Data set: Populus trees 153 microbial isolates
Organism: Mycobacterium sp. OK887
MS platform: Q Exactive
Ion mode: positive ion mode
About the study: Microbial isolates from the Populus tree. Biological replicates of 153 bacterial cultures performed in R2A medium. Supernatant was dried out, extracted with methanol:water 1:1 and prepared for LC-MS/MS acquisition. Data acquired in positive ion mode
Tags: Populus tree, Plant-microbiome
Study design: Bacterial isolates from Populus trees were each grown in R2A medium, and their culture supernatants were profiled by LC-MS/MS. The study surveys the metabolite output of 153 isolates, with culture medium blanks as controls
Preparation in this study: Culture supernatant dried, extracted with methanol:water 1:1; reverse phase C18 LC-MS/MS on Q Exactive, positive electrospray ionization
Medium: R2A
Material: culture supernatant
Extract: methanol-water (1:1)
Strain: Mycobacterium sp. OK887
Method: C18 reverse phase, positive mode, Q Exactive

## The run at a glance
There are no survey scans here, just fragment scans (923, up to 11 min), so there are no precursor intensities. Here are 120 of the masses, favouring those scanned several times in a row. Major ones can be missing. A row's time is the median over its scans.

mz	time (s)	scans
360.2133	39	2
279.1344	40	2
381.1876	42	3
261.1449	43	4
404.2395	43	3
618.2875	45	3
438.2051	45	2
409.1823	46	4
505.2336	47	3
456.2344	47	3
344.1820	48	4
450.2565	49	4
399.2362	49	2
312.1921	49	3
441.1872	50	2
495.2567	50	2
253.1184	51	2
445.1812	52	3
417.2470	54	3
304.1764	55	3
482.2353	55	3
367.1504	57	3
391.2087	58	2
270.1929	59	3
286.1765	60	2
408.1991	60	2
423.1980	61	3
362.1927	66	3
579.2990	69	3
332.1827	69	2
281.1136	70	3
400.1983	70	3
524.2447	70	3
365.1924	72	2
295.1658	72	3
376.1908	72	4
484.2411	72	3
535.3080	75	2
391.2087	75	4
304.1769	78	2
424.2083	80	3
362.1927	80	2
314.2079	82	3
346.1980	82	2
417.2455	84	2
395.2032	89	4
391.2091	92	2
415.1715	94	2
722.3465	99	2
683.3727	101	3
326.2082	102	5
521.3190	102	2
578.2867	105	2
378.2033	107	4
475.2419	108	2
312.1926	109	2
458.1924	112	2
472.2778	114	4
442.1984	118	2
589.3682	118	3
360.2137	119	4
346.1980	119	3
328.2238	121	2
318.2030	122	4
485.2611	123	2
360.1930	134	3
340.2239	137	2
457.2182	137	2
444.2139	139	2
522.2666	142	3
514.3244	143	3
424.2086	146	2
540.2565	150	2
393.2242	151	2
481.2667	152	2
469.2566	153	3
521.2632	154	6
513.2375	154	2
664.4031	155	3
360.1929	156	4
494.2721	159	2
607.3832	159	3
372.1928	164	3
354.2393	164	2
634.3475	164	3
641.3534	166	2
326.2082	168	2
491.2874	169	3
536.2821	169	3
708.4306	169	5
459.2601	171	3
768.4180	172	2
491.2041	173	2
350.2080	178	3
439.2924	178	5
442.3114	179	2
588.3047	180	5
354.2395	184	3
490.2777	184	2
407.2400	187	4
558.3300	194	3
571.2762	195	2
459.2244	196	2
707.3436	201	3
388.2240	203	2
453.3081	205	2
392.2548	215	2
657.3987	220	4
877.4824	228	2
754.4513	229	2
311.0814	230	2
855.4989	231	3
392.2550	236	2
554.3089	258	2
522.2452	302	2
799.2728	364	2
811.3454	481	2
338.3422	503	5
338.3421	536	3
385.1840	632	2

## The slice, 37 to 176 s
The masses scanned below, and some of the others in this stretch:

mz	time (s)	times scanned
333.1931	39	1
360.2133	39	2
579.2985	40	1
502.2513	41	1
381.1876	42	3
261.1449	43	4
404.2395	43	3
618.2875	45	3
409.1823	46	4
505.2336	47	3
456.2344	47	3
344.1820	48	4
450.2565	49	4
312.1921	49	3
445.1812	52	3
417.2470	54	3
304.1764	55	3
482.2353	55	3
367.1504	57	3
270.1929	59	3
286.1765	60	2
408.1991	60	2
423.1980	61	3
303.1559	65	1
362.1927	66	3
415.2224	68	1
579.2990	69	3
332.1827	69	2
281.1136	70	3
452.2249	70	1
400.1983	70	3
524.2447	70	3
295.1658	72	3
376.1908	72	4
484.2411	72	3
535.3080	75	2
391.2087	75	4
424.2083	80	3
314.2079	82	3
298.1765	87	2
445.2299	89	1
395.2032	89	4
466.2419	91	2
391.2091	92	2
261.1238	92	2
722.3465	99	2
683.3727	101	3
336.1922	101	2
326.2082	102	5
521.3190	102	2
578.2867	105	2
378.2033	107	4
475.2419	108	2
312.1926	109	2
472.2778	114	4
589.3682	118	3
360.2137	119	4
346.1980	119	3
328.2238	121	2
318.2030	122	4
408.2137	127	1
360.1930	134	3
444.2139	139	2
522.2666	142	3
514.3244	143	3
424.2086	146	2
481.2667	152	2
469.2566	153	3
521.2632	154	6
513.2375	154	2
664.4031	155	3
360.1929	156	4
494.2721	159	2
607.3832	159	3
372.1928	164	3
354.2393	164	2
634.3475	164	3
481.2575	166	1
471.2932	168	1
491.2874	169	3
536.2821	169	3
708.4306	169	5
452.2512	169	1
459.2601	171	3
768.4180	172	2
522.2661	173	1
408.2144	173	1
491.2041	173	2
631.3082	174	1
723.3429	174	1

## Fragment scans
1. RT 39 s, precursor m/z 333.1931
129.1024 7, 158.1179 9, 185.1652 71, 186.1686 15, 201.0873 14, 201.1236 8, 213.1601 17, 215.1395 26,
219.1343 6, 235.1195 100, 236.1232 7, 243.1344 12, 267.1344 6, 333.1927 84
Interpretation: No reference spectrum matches. No confident formula. By mass alone: 158.1179 C8H16NO2+.

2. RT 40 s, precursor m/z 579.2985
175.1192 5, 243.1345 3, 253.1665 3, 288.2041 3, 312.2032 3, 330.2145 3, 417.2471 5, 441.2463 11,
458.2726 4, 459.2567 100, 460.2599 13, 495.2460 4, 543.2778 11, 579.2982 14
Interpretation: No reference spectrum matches. No confident formula. Mass differences fit 2 H2O to 543.2778.

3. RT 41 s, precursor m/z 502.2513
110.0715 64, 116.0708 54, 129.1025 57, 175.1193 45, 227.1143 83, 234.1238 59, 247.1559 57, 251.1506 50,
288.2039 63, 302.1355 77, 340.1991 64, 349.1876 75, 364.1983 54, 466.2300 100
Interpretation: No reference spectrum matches. Candidate ion formulas, none certain: C21H36N5O9+, score 0.16. Mass differences fit 2 H2O to 466.2300, C6H10O5 to 340.1991. By mass alone: 116.0708 C5H10NO2+, 110.0715 C5H8N3+.

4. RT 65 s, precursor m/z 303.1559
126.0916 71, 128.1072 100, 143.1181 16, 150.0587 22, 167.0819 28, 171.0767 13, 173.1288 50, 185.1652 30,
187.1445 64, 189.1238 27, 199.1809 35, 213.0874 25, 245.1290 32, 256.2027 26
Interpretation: Best ion formula, uncertain: C13H23N2O6+. (p = 0.52).
Fragment ions: 126.0916 C7H12NO+ | 128.1072 C7H14NO+ | 143.1181 C7H15N2O+ | 167.0819 C8H11N2O2+ | 171.0767 C7H11N2O3+ | 173.1288 C8H17N2O2+ | 185.1652 C10H21N2O+ | 187.1445 C9H19N2O2+ | 189.1238 C8H17N2O3+ | 213.0874 C9H13N2O4+ (loss of C4H10O2)

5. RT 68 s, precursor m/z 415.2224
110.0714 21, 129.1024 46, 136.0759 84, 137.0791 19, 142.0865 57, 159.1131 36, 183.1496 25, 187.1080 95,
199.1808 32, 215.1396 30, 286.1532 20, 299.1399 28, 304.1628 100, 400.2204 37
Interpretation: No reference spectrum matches. No confident formula. By mass alone: 159.1131 C7H15N2O2+, 142.0865 C7H12NO2+, 110.0714 C5H8N3+.

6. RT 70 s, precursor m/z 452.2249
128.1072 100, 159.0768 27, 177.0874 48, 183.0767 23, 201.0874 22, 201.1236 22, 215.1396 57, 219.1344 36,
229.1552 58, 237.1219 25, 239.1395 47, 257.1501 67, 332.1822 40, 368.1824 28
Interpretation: Best ion formula, uncertain: C18H34N3O10+. (p = 0.56).
Fragment ions: 128.1072 C7H14NO+ | 159.0768 C6H11N2O3+ | 177.0874 C6H13N2O4+ | 183.0767 C8H11N2O3+ | 201.0874 C8H13N2O4+ | 201.1236 C9H17N2O3+ | 215.1396 C10H19N2O3+ | 219.1344 C9H19N2O4+ | 229.1552 C11H21N2O3+ | 239.1395 C12H19N2O3+ | 257.1501 C12H21N2O4+ | 332.1822 C14H26N3O6+ | 368.1824 C17H26N3O6+

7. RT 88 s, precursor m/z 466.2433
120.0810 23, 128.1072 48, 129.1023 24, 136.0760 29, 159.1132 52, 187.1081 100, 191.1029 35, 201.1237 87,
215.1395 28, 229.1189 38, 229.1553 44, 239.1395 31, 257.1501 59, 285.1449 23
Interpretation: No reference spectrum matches. No confident formula. By mass alone: 159.1132 C7H15N2O2+, 128.1072 C7H14NO+.

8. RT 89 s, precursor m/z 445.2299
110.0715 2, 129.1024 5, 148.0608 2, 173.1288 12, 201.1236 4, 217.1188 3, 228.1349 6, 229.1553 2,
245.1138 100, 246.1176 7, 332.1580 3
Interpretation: Ion C19H33N4O8+, likely [M+H]+ of C19H32N4O8; structure open. (p = 0.87).
Fragment ions: 173.1288 C8H17N2O2+ | 228.1349 C10H18N3O3+ | 245.1138 C10H17N2O5+

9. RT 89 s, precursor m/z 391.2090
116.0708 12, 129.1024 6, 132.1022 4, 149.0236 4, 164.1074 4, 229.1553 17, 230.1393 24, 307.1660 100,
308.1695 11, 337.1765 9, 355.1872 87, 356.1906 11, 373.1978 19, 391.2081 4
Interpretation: Best ion formula, uncertain: C17H31N2O8+. (p = 0.76).
Fragment ions: 116.0708 C5H10NO2+ | 132.1022 C6H14NO2+ | 149.0236 C8H5O3+ | 164.1074 C10H14NO+ | 229.1553 C11H21N2O3+ | 230.1393 C11H20NO4+ | 307.1660 C16H23N2O4+ | 337.1765 C17H25N2O5+ (loss of 3 H2O) | 355.1872 C17H27N2O6+ (loss of 2 H2O) | 373.1978 C17H29N2O7+ (loss of H2O) | 391.2081 C17H31N2O8+ precursor

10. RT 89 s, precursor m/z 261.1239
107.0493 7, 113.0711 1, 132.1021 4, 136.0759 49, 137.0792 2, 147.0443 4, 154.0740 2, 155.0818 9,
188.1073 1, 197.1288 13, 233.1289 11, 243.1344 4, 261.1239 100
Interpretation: Likely cyclo(tyrosyl-prolyl), O=C1NC(Cc2ccc(O)cc2)C(=O)N2CCCC12 or a close isomer (C14H16N2O3, [M+H]+). (p = 0.82).
Fragment ions: 107.0493 C7H7O+ | 147.0443 C9H7O2+ | 155.0818 C7H11N2O2+ | 233.1289 C13H17N2O2+ (loss of CO) | 261.1239 C14H17N2O3+ precursor

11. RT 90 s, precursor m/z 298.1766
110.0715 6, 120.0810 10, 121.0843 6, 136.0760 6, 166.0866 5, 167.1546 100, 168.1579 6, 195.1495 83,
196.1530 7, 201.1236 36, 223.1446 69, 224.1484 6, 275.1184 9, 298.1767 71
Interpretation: Best ion formula, uncertain: C14H24N3O4+. (p = 0.52).
Fragment ions: 110.0715 C5H8N3+ | 166.0866 C9H12NO2+ | 167.1546 C10H19N2+ | 195.1495 C11H19N2O+ | 201.1236 C9H17N2O3+ (loss of C5H7NO) | 223.1446 C12H19N2O2+ (loss of C2H5NO2) | 298.1767 C14H24N3O4+ precursor

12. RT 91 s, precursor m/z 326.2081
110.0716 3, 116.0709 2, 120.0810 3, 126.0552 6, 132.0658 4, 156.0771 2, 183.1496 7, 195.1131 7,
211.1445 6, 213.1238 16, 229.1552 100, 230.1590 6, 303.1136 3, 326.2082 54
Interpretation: Ion C16H28N3O4+, likely [M+H]+ of C16H27N3O4; structure open. (p = 0.96).
Possible structures for C16H27N3O4 [M+H]+ (probability): 20% Pro-Ile-Pro, CCC(C)C(NC(=O)C1CCCN1)C(=O)N1CCCC1C(=O)O | 11% Pro-Pro-Ile, CCC(C)C(NC(=O)C1CCCN1C(=O)C1CCCN1)C(=O)O | 8% Pro-Leu-Pro, CC(C)CC(NC(=O)C1CCCN1)C(=O)N1CCCC1C(=O)O | 5% Pro-Pro-Leu, CC(C)CC(NC(=O)C1CCCN1C(=O)C1CCCN1)C(=O)O | 56% something else
Fragment ions: 126.0552 C6H8NO2+ | 183.1496 C10H19N2O+ | 195.1131 C10H15N2O2+ | 211.1445 C11H19N2O2+ | 213.1238 C10H17N2O3+ | 229.1552 C11H21N2O3+ (loss of C5H7NO) | 326.2082 C16H28N3O4+ precursor

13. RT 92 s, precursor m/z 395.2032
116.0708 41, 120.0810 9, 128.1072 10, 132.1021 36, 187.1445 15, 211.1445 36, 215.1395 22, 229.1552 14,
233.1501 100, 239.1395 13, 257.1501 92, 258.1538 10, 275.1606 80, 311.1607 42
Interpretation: Best ion formula, uncertain: C16H31N2O9+. (p = 0.53).
Fragment ions: 116.0708 C5H10NO2+ | 128.1072 C7H14NO+ | 132.1021 C6H14NO2+ | 187.1445 C9H19N2O2+ | 211.1445 C11H19N2O2+ | 215.1395 C10H19N2O3+ | 229.1552 C11H21N2O3+ | 233.1501 C10H21N2O4+ | 257.1501 C12H21N2O4+ | 275.1606 C12H23N2O5+ | 311.1607 C15H23N2O5+

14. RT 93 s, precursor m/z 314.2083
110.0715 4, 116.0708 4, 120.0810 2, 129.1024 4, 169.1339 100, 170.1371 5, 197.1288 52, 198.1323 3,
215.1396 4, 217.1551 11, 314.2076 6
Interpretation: Likely Pro-Val-Val, CC(C)C(NC(=O)C(NC(=O)C1CCCN1)C(C)C)C(=O)O or a close isomer (C15H27N3O4, [M+H]+). (p = 0.79).
Fragment ions: 169.1339 C9H17N2O+ | 197.1288 C10H17N2O2+ | 215.1396 C10H19N2O3+ (loss of C5H9NO) | 217.1551 C10H21N2O3+ (loss of C5H7NO) | 314.2076 C15H28N3O4+ precursor

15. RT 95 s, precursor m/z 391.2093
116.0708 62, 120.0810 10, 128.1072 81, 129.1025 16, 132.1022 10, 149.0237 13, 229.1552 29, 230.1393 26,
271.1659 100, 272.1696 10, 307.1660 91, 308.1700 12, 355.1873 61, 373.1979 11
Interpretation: Best ion formula, uncertain: C17H31N2O8+. This scan alone may not settle the call. (p = 0.68).
Fragment ions: 116.0708 C5H10NO2+ | 128.1072 C7H14NO+ | 132.1022 C6H14NO2+ | 149.0237 C8H5O3+ | 229.1552 C11H21N2O3+ | 230.1393 C11H20NO4+ | 271.1659 C13H23N2O4+ | 307.1660 C16H23N2O4+ | 355.1873 C17H27N2O6+ (loss of 2 H2O) | 373.1979 C17H29N2O7+ (loss of H2O)

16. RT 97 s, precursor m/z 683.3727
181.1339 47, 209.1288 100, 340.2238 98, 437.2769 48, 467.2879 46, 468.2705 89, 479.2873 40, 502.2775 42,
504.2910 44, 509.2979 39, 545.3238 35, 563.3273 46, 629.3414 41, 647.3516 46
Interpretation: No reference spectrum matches. No confident formula. Mass differences fit 2 H2O to 647.3516, 3 H2O to 629.3414.

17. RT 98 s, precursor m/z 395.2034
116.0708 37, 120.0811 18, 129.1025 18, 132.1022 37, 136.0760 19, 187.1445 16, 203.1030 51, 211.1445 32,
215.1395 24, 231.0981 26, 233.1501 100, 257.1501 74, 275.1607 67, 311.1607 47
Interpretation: Best ion formula, uncertain: C16H31N2O9+. (p = 0.53).
Fragment ions: 116.0708 C5H10NO2+ | 132.1022 C6H14NO2+ | 187.1445 C9H19N2O2+ | 203.1030 C8H15N2O4+ | 211.1445 C11H19N2O2+ | 215.1395 C10H19N2O3+ | 231.0981 C9H15N2O5+ | 233.1501 C10H21N2O4+ | 257.1501 C12H21N2O4+ | 275.1607 C12H23N2O5+ | 311.1607 C15H23N2O5+

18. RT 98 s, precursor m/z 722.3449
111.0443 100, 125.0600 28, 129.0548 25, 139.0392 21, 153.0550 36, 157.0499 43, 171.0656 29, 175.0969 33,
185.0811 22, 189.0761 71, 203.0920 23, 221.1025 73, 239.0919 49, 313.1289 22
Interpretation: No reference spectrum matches. Candidate ion formulas, none certain: C29H56NO19+, score 0.65. Assuming C29H56NO19+: assigned product ions: 313.1289 C15H21O7+, 239.0919 C12H15O5+, 221.1025 C9H17O6+, 203.0920 C9H15O5+, 189.0761 C8H13O5+, 185.0811 C9H13O4+, 175.0969 C8H15O4+, 171.0656 C8H11O4+, 157.0499 C7H9O4+, 153.0550 C8H9O3+, 139.0392 C7H7O3+, 129.0548 C6H9O3+, 125.0600 C7H9O2+, 111.0443 C6H7O2+.

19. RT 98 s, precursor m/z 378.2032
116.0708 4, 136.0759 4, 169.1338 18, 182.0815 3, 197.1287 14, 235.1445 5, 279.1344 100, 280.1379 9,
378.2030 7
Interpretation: [M+H]+ of C19H27N3O5; a weak lead is Val-Pro-Tyr, CC(C)C(N)C(=O)N1CCCC1C(=O)NC(Cc1ccc(O)cc1)C(=O)O or something close to it. (p = 0.63). Likely class: Carboxylic acids and derivatives.
Fragment ions: 169.1338 C9H17N2O+ | 197.1287 C10H17N2O2+ | 235.1445 C13H19N2O2+ | 279.1344 C14H19N2O4+ (loss of C5H9NO) | 378.2030 C19H28N3O5+ precursor

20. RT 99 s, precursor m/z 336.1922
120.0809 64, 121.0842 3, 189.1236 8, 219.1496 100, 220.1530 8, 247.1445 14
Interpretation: [M+H]+ of C17H25N3O4; a weak lead is Phe-Val-Ala, CC(NC(=O)C(NC(=O)C(N)Cc1ccccc1)C(C)C)C(=O)O or something close to it. (p = 0.51).
Possible structures for C17H25N3O4 [M+H]+ (probability): 35% Phe-Val-Ala, CC(NC(=O)C(NC(=O)C(N)Cc1ccccc1)C(C)C)C(=O)O | 65% something else
Fragment ions: 189.1236 C8H17N2O3+ | 219.1496 C13H19N2O+ | 247.1445 C14H19N2O2+ (loss of C3H7NO2)

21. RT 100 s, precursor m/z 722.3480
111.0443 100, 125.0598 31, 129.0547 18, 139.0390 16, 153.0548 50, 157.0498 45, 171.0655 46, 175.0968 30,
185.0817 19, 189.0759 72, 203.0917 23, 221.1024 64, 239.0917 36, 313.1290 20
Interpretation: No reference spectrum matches. No confident formula. By mass alone: 171.0655 C8H11O4+, 157.0498 C7H9O4+, 153.0548 C8H9O3+, 139.0390 C7H7O3+, 129.0547 C6H9O3+, 125.0598 C7H9O2+, 111.0443 C6H7O2+.

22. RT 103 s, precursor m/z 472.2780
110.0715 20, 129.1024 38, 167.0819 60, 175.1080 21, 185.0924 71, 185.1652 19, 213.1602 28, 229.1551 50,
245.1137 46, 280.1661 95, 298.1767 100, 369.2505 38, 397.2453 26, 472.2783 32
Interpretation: Best ion formula, uncertain: C21H38N5O7+. (p = 0.75).
Fragment ions: 110.0715 C5H8N3+ | 167.0819 C8H11N2O2+ | 175.1080 C7H15N2O3+ | 185.0924 C8H13N2O3+ | 185.1652 C10H21N2O+ | 213.1602 C11H21N2O2+ | 229.1551 C11H21N2O3+ | 245.1137 C10H17N2O5+ | 280.1661 C14H22N3O3+ | 298.1767 C14H24N3O4+ | 369.2505 C18H33N4O4+ | 397.2453 C19H33N4O5+ (loss of C2H5NO2) | 472.2783 C21H38N5O7+ precursor

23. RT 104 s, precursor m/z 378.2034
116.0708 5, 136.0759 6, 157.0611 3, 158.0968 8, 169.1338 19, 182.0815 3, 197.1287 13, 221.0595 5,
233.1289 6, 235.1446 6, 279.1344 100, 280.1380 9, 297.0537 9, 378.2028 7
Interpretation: [M+H]+ of C19H27N3O5; a weak lead is Val-Pro-Tyr, CC(C)C(N)C(=O)N1CCCC1C(=O)NC(Cc1ccc(O)cc1)C(=O)O or something close to it. (p = 0.65).
Fragment ions: 116.0708 C5H10NO2+ | 158.0968 C11H12N+ | 169.1338 C9H17N2O+ | 197.1287 C10H17N2O2+ | 233.1289 C13H17N2O2+ | 235.1446 C13H19N2O2+ | 279.1344 C14H19N2O4+ (loss of C5H9NO) | 378.2028 C19H28N3O5+ precursor

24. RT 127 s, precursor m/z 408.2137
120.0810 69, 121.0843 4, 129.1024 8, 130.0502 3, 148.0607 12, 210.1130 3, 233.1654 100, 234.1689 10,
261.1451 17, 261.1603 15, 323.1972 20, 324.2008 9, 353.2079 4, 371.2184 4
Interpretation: [M+H]+ of C20H29N3O6; a weak lead is Phe-Leu-Glu, CC(C)CC(NC(=O)C(N)Cc1ccccc1)C(=O)NC(CCC(=O)O)C(=O)O or something close to it. (p = 0.52).
Possible structures for C20H29N3O6 [M+H]+ (probability): 16% Phe-Leu-Glu, CC(C)CC(NC(=O)C(N)Cc1ccccc1)C(=O)NC(CCC(=O)O)C(=O)O | 11% Phe-Ile-Glu, CCC(C)C(NC(=O)C(N)Cc1ccccc1)C(=O)NC(CCC(=O)O)C(=O)O | 3% Ile-Phe-Glu, CCC(C)C(N)C(=O)NC(Cc1ccccc1)C(=O)NC(CCC(=O)O)C(=O)O | 70% something else
Fragment ions: 148.0607 C5H10NO4+ | 233.1654 C14H21N2O+ | 261.1451 C11H21N2O5+ | 261.1603 C15H21N2O2+ | 323.1972 C17H27N2O4+ (loss of C3H3NO2)

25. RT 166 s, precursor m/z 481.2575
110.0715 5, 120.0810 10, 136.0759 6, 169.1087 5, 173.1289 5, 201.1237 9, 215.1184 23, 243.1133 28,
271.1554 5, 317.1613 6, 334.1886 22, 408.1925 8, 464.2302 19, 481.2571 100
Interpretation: Best ion formula, uncertain: C25H33N6O4+. (p = 0.76).
Fragment ions: 110.0715 C5H8N3+ | 169.1087 C7H13N4O+ | 173.1289 C8H17N2O2+ | 201.1237 C9H17N2O3+ | 215.1184 C13H15N2O+ | 243.1133 C14H15N2O2+ | 271.1554 C15H19N4O+ | 317.1613 C16H21N4O3+ | 334.1886 C16H24N5O3+ | 408.1925 C23H26N3O4+ (loss of C2H7N3) | 464.2302 C25H30N5O4+ (loss of NH3) | 481.2571 C25H33N6O4+ precursor

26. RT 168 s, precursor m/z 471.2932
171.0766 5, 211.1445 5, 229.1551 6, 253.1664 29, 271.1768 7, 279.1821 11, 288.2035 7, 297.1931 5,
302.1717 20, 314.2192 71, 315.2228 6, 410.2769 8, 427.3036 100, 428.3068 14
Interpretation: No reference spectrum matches. No confident formula. Mass differences fit CO2 to 427.3036.

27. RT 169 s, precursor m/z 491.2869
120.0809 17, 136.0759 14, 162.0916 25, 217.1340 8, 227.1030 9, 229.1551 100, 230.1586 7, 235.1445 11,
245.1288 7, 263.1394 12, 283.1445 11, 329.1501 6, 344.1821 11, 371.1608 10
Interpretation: Best ion formula, uncertain: C25H39N4O6+. (p = 0.57).
Fragment ions: 162.0916 C10H12NO+ | 217.1340 C13H17N2O+ | 227.1030 C10H15N2O4+ | 229.1551 C11H21N2O3+ | 235.1445 C13H19N2O2+ | 245.1288 C14H17N2O2+ | 263.1394 C14H19N2O3+ | 283.1445 C17H19N2O2+ | 329.1501 C18H21N2O4+ | 344.1821 C15H26N3O6+

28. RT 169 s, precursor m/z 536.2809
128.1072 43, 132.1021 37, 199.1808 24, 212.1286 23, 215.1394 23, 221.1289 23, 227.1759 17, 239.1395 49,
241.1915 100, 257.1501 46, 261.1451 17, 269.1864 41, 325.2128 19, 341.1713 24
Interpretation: Best ion formula, uncertain: C23H42N3O11+. This scan alone may not settle the call. (p = 0.71).
Fragment ions: 128.1072 C7H14NO+ | 132.1021 C6H14NO2+ | 199.1808 C11H23N2O+ | 212.1286 C11H18NO3+ | 215.1394 C10H19N2O3+ | 221.1289 C12H17N2O2+ | 227.1759 C12H23N2O2+ | 239.1395 C12H19N2O3+ | 241.1915 C13H25N2O2+ | 257.1501 C12H21N2O4+ | 261.1451 C11H21N2O5+ | 269.1864 C14H25N2O3+ | 325.2128 C17H29N2O4+ | 341.1713 C16H25N2O6+

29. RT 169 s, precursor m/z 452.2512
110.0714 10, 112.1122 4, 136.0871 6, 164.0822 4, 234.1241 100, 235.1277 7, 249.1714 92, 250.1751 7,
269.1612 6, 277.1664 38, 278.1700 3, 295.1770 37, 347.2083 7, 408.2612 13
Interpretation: Best ion formula, uncertain: C21H34N5O6+. (p = 0.60).
Fragment ions: 110.0714 C5H8N3+ | 164.0822 C8H10N3O+ | 234.1241 C12H16N3O2+ | 249.1714 C13H21N4O+ | 269.1612 C12H21N4O3+ | 277.1664 C14H21N4O2+ | 295.1770 C14H23N4O3+ | 347.2083 C18H27N4O3+ | 408.2612 C20H34N5O4+ (loss of CO2)

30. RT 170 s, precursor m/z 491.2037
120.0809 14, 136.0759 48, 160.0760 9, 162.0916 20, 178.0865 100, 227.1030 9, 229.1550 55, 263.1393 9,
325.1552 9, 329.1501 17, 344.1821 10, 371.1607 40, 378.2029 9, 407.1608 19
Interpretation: Ion C24H31N2O9+, likely [M+H]+ of C24H30N2O9; structure open. (p = 0.88).
Fragment ions: 160.0760 C10H10NO+ | 162.0916 C10H12NO+ | 178.0865 C10H12NO2+ | 227.1030 C10H15N2O4+ | 229.1550 C11H21N2O3+ | 263.1393 C14H19N2O3+ | 325.1552 C19H21N2O3+ | 329.1501 C18H21N2O4+ | 371.1607 C20H23N2O5+ | 407.1608 C23H23N2O5+

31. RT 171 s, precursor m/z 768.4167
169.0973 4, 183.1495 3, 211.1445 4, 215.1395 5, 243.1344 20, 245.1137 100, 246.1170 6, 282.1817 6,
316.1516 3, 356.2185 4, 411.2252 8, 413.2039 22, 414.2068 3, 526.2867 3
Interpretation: Best ion formula, uncertain: C35H58N7O12+. (p = 0.71).
Fragment ions: 169.0973 C8H13N2O2+ | 211.1445 C11H19N2O2+ | 215.1395 C10H19N2O3+ | 243.1344 C11H19N2O4+ | 245.1137 C10H17N2O5+ | 282.1817 C14H24N3O3+ | 411.2252 C19H31N4O6+ | 413.2039 C18H29N4O7+

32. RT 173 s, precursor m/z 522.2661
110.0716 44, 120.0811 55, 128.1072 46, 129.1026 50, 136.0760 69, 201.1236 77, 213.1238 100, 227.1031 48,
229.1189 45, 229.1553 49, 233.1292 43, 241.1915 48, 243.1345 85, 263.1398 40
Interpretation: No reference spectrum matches. Candidate ion formulas, none certain: C22H40N3O11+, score 0.15. By mass alone: 128.1072 C7H14NO+, 110.0716 C5H8N3+.

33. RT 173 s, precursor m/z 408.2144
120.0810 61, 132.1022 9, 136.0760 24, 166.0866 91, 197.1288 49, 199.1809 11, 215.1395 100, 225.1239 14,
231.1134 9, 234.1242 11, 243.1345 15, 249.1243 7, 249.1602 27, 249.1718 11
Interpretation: [M+H]+ of C20H29N3O6; a weak lead is Glu-Leu-Phe, CC(C)CC(NC(=O)C(N)CCC(=O)O)C(=O)NC(Cc1ccccc1)C(=O)O or something close to it. (p = 0.52).
Possible structures for C20H29N3O6 [M+H]+ (probability): 27% Glu-Leu-Phe, CC(C)CC(NC(=O)C(N)CCC(=O)O)C(=O)NC(Cc1ccccc1)C(=O)O | 73% something else
Fragment ions: 132.1022 C6H14NO2+ | 166.0866 C9H12NO2+ | 197.1288 C10H17N2O2+ | 199.1809 C11H23N2O+ | 215.1395 C10H19N2O3+ | 225.1239 C11H17N2O3+ | 231.1134 C13H15N2O2+ | 234.1242 C12H16N3O2+ | 243.1345 C11H19N2O4+ | 249.1243 C13H17N2O3+ | 249.1602 C14H21N2O2+ | 249.1718 C15H23NO2+•

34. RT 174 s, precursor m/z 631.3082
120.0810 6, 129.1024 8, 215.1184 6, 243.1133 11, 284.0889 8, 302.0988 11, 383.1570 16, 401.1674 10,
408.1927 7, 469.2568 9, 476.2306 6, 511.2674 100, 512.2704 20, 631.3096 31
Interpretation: Best ion formula, uncertain: C30H43N6O9+. (p = 0.67).
Fragment ions: 215.1184 C13H15N2O+ | 243.1133 C14H15N2O2+ | 284.0889 C11H14N3O6+ | 302.0988 C11H16N3O7+ | 383.1570 C16H23N4O7+ | 401.1674 C16H25N4O8+ | 408.1927 C23H26N3O4+ | 469.2568 C24H33N6O4+ | 631.3096 C30H43N6O9+ precursor

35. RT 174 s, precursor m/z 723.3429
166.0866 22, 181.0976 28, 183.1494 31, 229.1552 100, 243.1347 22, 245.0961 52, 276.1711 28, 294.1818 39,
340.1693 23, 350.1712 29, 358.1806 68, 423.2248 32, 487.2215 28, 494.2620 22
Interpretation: Ion C33H51N6O10S+, likely [M+H]+ of C33H50N6O10S; structure open. (p = 0.76).
Fragment ions: 166.0866 C9H12NO2+ | 181.0976 C9H13N2O2+ | 183.1494 C10H19N2O+ | 229.1552 C11H21N2O3+ | 276.1711 C15H22N3O2+ | 294.1818 C15H24N3O3+ | 350.1712 C17H24N3O5+ | 423.2248 C20H31N4O6+ | 487.2215 C21H35N4O7S+

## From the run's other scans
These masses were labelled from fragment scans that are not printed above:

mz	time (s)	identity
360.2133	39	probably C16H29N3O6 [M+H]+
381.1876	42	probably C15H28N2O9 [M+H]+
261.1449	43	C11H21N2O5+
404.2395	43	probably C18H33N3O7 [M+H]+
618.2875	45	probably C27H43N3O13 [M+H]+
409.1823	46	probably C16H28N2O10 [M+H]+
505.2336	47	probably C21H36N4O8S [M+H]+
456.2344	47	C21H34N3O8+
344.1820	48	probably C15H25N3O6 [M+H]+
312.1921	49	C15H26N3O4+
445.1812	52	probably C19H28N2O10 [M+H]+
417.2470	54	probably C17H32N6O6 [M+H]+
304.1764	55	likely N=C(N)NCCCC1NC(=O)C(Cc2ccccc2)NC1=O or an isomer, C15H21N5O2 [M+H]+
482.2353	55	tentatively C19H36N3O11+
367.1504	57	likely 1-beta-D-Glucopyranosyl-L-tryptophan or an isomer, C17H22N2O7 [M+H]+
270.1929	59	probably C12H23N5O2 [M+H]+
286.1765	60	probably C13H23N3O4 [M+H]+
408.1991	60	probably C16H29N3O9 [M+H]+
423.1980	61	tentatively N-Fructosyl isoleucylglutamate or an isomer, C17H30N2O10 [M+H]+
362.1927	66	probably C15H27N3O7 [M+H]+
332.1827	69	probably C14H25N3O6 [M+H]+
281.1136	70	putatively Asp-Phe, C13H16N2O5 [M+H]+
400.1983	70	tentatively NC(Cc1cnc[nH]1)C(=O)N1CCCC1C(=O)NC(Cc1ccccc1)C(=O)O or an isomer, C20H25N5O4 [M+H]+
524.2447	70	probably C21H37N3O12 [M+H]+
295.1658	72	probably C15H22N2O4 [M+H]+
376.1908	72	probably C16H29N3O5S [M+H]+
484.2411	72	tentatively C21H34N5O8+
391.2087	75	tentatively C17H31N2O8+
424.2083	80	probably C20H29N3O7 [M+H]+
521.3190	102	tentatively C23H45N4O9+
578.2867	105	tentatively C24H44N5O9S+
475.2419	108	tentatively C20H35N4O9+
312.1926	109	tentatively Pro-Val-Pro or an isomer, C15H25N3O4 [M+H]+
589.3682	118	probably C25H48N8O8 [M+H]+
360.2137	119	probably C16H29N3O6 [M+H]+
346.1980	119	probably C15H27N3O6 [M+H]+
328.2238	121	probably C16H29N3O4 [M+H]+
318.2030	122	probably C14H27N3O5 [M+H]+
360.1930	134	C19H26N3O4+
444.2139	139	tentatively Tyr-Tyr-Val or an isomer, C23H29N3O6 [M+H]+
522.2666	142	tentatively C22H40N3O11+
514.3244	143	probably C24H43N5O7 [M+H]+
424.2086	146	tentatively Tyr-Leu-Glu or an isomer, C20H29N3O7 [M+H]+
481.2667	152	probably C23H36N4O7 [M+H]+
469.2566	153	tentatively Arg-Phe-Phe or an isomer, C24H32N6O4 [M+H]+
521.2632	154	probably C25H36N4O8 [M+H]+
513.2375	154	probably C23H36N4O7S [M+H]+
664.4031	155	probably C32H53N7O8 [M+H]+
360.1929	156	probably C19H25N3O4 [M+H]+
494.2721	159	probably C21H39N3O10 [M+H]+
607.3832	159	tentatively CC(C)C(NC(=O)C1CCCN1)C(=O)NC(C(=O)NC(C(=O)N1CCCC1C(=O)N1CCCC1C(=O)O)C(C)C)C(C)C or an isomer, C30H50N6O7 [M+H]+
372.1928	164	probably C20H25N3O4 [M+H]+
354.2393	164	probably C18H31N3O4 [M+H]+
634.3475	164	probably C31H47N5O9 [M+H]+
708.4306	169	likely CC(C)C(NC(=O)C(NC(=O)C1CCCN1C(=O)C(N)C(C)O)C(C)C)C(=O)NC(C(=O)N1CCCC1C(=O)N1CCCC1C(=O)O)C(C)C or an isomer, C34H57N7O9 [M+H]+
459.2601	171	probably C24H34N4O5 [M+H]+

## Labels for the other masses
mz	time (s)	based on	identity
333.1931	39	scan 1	unknown
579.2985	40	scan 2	unknown
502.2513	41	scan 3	unknown
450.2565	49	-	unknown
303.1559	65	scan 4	tentatively C13H23N2O6+
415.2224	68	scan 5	unknown
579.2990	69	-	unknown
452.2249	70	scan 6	tentatively C18H34N3O10+
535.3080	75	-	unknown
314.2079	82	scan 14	likely Pro-Val-Val or an isomer, C15H27N3O4 [M+H]+
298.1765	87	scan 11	tentatively C14H24N3O4+
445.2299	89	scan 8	probably C19H32N4O8 [M+H]+
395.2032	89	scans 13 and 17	tentatively C16H31N2O9+
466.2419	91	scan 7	unknown
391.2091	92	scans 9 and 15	tentatively C17H31N2O8+
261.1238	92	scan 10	likely cyclo(tyrosyl-prolyl) or an isomer, C14H16N2O3 [M+H]+
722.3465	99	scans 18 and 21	unknown
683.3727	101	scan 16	unknown
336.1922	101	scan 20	tentatively Phe-Val-Ala or an isomer, C17H25N3O4 [M+H]+
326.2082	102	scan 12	probably C16H27N3O4 [M+H]+
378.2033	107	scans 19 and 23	tentatively Val-Pro-Tyr or an isomer, C19H27N3O5 [M+H]+
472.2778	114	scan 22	tentatively C21H38N5O7+
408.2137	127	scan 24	tentatively Phe-Leu-Glu or an isomer, C20H29N3O6 [M+H]+
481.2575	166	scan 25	tentatively C25H33N6O4+
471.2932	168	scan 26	unknown
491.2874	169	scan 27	tentatively C25H39N4O6+
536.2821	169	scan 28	tentatively C23H42N3O11+
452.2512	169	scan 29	tentatively C21H34N5O6+
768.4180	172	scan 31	tentatively C35H58N7O12+
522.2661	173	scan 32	unknown
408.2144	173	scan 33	tentatively Glu-Leu-Phe or an isomer, C20H29N3O6 [M+H]+
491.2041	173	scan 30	probably C24H30N2O9 [M+H]+
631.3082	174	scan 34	tentatively C30H43N6O9+
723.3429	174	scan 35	probably C33H50N6O10S [M+H]+